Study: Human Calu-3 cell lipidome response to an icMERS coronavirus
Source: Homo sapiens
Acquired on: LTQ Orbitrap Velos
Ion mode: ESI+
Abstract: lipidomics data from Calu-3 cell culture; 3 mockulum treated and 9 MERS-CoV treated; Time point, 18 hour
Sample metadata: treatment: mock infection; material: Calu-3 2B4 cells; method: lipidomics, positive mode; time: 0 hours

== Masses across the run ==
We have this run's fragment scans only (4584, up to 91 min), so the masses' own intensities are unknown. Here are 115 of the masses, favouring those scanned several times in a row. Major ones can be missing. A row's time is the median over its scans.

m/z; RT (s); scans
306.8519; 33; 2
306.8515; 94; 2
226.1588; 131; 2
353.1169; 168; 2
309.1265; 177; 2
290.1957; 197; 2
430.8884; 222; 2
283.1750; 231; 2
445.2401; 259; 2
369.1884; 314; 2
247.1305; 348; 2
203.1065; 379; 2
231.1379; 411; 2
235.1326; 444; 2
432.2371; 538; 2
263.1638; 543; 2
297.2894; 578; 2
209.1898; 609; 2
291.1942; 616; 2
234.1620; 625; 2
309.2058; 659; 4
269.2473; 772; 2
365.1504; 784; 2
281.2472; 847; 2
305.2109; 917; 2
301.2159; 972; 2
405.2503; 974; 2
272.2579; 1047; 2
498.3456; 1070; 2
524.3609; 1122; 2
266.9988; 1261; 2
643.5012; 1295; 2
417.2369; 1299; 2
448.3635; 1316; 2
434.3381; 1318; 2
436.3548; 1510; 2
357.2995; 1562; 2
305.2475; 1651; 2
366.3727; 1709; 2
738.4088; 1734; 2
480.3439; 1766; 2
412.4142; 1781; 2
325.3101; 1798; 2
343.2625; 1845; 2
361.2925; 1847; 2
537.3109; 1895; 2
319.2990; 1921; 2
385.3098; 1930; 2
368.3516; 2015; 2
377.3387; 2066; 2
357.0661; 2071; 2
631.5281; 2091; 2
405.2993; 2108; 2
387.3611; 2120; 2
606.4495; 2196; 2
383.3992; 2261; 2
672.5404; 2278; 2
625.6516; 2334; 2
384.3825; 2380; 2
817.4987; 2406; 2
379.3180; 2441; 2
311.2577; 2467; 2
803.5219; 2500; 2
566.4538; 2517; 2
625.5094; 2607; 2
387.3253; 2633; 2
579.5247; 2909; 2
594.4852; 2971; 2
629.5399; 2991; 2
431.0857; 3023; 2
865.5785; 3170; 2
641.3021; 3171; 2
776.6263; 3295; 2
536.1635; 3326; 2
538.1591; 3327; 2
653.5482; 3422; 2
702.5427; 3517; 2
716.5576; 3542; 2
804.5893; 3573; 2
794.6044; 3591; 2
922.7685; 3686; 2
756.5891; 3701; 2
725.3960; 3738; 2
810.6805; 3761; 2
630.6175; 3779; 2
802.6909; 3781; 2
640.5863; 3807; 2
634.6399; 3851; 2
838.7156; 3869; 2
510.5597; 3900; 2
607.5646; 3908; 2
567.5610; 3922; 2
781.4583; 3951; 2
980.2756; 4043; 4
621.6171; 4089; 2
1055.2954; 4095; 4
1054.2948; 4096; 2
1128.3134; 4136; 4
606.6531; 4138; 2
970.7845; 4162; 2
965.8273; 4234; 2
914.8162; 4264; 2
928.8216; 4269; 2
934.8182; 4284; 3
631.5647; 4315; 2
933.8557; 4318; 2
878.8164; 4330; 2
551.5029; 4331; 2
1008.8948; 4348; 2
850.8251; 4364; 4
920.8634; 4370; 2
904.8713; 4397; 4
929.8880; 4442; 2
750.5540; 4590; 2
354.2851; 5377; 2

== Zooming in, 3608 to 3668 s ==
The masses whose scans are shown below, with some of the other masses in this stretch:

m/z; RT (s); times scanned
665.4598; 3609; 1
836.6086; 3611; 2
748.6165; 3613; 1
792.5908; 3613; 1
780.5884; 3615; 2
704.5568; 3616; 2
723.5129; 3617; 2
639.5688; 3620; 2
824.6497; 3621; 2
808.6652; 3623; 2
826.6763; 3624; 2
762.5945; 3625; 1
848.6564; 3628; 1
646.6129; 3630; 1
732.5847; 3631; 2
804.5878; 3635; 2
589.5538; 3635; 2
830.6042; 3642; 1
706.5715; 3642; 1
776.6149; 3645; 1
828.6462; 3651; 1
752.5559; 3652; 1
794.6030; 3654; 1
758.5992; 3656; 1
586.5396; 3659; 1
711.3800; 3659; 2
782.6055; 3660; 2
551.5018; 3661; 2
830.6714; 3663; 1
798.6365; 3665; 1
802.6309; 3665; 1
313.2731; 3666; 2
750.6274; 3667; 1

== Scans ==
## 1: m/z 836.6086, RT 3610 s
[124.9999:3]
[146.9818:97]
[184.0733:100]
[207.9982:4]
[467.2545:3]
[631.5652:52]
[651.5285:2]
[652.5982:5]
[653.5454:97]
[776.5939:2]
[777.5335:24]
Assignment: C46H88NNaO8P+ fits the precursor's mass; [M+Na]+ of C46H88NO8P. Structure not assigned.
Assigned peaks: 652.5982 C42H79NNaO2+ | 146.9818 C2H5NaO4P+

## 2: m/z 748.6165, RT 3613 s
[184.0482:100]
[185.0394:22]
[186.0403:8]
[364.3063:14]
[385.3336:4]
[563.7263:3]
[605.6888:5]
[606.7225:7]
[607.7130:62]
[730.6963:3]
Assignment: Best ion formula, uncertain: C42H87NO7P+. This scan alone may not settle the call.

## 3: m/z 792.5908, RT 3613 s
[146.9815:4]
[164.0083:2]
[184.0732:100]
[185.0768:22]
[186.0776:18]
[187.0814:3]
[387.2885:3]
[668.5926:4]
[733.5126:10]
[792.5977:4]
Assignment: Best ion formula, uncertain: C46H83NO7P+. This scan alone may not settle the call.
Assigned peaks: 792.5977 C46H83NO7P+ precursor | 184.0732 C5H15NO4P+

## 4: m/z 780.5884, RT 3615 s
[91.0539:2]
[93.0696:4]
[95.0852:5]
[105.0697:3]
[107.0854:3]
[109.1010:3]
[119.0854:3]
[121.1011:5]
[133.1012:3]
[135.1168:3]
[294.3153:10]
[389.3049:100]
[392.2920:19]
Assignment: Ion formula C45H83NO7P+; adduct and structure open.
Assigned peaks: 392.2920 C20H43NO4P+ | 389.3049 C25H41O3+ | 294.3153 C20H40N+ | 121.1011 C9H13+ | 95.0852 C7H11+

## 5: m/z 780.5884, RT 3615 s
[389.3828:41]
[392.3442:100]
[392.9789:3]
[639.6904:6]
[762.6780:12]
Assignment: Best ion formula, uncertain: C45H83NO7P+. This scan alone may not settle the call.

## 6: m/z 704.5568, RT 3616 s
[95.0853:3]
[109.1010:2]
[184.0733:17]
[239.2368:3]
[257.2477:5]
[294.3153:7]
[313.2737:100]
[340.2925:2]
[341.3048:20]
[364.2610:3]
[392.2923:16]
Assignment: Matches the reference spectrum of PE O-34:1: C39H78NO7P, ion [M+H]+.
Assigned peaks: 392.2923 C20H43NO4P+ | 341.3048 C21H41O3+ | 313.2737 C19H37O3+ | 294.3153 C20H40N+ | 257.2477 C16H33O2+ | 239.2368 C16H31O+ | 184.0733 C5H15NO4P+ | 109.1010 C8H13+ | 95.0853 C7H11+

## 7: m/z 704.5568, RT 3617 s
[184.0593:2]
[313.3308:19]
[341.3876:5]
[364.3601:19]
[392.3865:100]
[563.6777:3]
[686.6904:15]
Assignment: Ion formula C39H79NO7P+; adduct and structure open. This scan alone may not settle the call.

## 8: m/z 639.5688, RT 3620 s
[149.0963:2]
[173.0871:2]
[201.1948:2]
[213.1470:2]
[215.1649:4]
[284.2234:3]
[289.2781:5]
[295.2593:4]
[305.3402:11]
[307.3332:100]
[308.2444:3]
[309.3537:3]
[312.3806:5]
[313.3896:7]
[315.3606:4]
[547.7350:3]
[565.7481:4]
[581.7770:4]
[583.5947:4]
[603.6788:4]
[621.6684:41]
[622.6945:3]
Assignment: Best ion formula, uncertain: C43H75O3+. This scan alone may not settle the call.

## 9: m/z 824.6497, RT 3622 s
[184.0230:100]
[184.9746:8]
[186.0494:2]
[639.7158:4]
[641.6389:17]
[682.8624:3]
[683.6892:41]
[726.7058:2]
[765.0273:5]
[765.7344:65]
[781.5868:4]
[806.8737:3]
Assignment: Ion formula C48H91NO7P+; adduct and structure open. This scan alone may not settle the call.

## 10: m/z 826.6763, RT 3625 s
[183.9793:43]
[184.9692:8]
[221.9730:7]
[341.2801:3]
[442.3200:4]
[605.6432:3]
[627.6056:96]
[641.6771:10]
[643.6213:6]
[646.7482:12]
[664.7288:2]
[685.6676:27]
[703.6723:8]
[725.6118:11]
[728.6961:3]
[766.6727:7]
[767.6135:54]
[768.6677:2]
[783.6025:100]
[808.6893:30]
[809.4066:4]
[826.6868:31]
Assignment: Best ion formula, uncertain: C48H92NO9+. This scan alone may not settle the call. Much of the strong signal is not assigned to this ion.

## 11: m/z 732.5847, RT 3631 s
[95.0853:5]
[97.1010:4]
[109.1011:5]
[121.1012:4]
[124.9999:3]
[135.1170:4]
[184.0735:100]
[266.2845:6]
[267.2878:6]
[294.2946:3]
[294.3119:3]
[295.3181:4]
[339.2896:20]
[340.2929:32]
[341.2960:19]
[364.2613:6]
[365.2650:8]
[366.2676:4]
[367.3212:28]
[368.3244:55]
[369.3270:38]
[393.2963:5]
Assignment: By mass alone: 109.1011 C8H13+, 95.0853 C7H11+. No formula scored well. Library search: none.

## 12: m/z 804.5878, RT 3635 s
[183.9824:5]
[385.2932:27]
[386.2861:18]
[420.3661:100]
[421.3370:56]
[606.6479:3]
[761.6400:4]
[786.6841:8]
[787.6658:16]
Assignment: Ion formula C47H83NO7P+; adduct and structure open. This scan alone may not settle the call.

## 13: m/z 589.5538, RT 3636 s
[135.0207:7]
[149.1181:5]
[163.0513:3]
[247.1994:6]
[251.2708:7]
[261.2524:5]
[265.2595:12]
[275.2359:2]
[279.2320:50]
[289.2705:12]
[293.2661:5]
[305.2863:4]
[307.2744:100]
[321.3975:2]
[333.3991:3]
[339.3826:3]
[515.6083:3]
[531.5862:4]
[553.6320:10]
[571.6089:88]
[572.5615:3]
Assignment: Ion formula C39H73O3+; adduct and structure open. This scan alone may not settle the call. Much of the strong signal is not assigned to this ion.

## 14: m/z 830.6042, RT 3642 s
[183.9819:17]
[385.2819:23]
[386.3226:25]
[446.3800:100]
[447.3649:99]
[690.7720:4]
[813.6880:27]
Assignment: Best ion formula, uncertain: C49H85NO7P+. This scan alone may not settle the call.

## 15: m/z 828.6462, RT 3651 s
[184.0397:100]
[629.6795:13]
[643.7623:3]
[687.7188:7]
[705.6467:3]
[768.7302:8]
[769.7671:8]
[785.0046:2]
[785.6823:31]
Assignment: Best ion formula, uncertain: C47H91NO8P+. This scan alone may not settle the call.
Assigned peaks: 184.0397 C11H6NO2+

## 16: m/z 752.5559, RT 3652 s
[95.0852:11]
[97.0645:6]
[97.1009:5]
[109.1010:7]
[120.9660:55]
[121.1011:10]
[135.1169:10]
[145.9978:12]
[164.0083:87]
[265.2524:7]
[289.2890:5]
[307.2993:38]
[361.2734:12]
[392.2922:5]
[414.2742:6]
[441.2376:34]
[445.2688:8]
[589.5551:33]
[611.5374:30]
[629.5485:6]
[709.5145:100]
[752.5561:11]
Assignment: Probably PE O-36:2, C41H80NO7P, as [M+Na]+. This ion alone may not settle the call.
Assigned peaks: 752.5561 C41H80NNaO7P+ precursor | 709.5145 C39H75NaO7P+ (C2H5N lost) | 629.5485 C39H74NaO4+ | 611.5374 C39H72NaO3+ | 445.2688 C21H43NaO6P+ | 441.2376 C21H39NaO6P+ | 414.2742 C20H42NNaO4P+ | 361.2734 C23H37O3+ | 307.2993 C21H39O+ | 289.2890 C21H37+ | 265.2524 C18H33O+ | 164.0083 C2H8NNaO4P+ | 145.9978 C2H6NNaO3P+ | 135.1169 C10H15+ | 121.1011 C9H13+ | 109.1010 C8H13+ | 97.1009 C7H13+ | 97.0645 C6H9O+ | 95.0852 C7H11+

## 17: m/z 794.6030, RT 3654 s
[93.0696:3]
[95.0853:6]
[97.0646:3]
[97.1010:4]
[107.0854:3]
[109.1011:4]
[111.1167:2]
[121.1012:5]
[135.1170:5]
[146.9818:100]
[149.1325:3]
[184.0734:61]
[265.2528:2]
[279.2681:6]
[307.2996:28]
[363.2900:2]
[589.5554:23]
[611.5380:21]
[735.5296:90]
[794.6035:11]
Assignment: A weak lead: PC O-36:2, C44H86NO7P, [M+Na]+.
Assigned peaks: 794.6035 C44H86NNaO7P+ precursor | 735.5296 C41H77NaO7P+ (C3H9N lost) | 589.5554 C39H73O3+ | 307.2996 C21H39O+ | 279.2681 C19H35O+ | 146.9818 C2H5NaO4P+ | 135.1170 C10H15+ | 121.1012 C9H13+ | 109.1011 C8H13+ | 95.0853 C7H11+

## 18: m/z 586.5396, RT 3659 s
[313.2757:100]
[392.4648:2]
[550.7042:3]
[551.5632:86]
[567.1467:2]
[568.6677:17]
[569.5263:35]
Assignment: Ion formula C35H72NO5+; adduct and structure open. Much of the strong signal is not assigned to this ion.

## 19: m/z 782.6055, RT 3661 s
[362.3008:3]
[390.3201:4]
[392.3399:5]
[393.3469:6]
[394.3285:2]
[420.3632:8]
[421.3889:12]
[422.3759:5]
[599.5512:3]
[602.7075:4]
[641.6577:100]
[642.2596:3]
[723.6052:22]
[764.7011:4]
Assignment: Best ion formula, uncertain: C45H85NO7P+. This scan alone may not settle the call. Much of the strong signal is not assigned to this ion.

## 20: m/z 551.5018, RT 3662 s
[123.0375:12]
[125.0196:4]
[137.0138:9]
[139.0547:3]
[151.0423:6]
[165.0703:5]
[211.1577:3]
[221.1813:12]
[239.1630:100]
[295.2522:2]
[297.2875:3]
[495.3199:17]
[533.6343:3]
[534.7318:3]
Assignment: Best ion formula, uncertain: C35H67O4+. This scan alone may not settle the call.

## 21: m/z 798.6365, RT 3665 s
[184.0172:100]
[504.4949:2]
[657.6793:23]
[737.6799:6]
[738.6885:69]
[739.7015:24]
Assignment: Best ion formula, uncertain: C46H89NO7P+.

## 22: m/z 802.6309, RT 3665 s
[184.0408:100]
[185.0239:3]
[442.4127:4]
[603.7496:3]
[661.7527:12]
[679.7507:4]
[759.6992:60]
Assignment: Best ion formula, uncertain: C45H89NO8P+.

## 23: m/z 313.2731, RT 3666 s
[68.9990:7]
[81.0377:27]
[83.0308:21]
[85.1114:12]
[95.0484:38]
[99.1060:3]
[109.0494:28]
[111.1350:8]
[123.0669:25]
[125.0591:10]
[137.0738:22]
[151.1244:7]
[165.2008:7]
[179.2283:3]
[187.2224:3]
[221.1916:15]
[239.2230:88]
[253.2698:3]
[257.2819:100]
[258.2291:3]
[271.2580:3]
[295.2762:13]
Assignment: Best ion formula, uncertain: C19H37O3+. This scan alone may not settle the call. Much of the strong signal is not assigned to this ion.

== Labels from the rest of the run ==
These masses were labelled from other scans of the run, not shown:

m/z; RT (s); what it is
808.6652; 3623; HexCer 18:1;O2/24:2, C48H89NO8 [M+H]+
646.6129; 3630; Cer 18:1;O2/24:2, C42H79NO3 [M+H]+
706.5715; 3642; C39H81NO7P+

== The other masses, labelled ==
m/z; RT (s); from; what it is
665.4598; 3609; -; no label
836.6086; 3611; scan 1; probably C46H88NO8P [M+Na]+
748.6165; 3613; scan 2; tentatively C42H87NO7P+
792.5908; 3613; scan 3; tentatively C46H83NO7P+
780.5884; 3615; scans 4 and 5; C45H83NO7P+
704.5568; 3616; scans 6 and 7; putatively PE O-34:1, C39H78NO7P [M+H]+
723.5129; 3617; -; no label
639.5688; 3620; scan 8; tentatively C43H75O3+
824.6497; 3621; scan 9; probably C48H91NO7P+
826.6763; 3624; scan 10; tentatively C48H92NO9+ (the spectrum may be mixed)
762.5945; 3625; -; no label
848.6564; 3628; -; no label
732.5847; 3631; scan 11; no label
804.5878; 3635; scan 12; probably C47H83NO7P+
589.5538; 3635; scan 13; probably C39H73O3+ (the spectrum may be mixed)
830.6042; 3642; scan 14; tentatively C49H85NO7P+
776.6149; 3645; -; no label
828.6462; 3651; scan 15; tentatively C47H91NO8P+
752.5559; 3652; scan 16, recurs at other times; likely PE O-36:2, C41H80NO7P [M+Na]+ (perhaps background, or a peak's tail)
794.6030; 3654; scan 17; tentatively PC O-36:2, C44H86NO7P [M+Na]+
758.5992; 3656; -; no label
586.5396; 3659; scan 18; probably C35H72NO5+ (the spectrum may be mixed)
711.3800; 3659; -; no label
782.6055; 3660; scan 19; tentatively C45H85NO7P+ (the spectrum may be mixed)
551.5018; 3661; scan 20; tentatively C35H67O4+
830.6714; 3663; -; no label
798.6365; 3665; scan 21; tentatively C46H89NO7P+
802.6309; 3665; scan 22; tentatively C45H89NO8P+
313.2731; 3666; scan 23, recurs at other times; tentatively C19H37O3+ (the spectrum may be mixed) (perhaps background, or a peak's tail)
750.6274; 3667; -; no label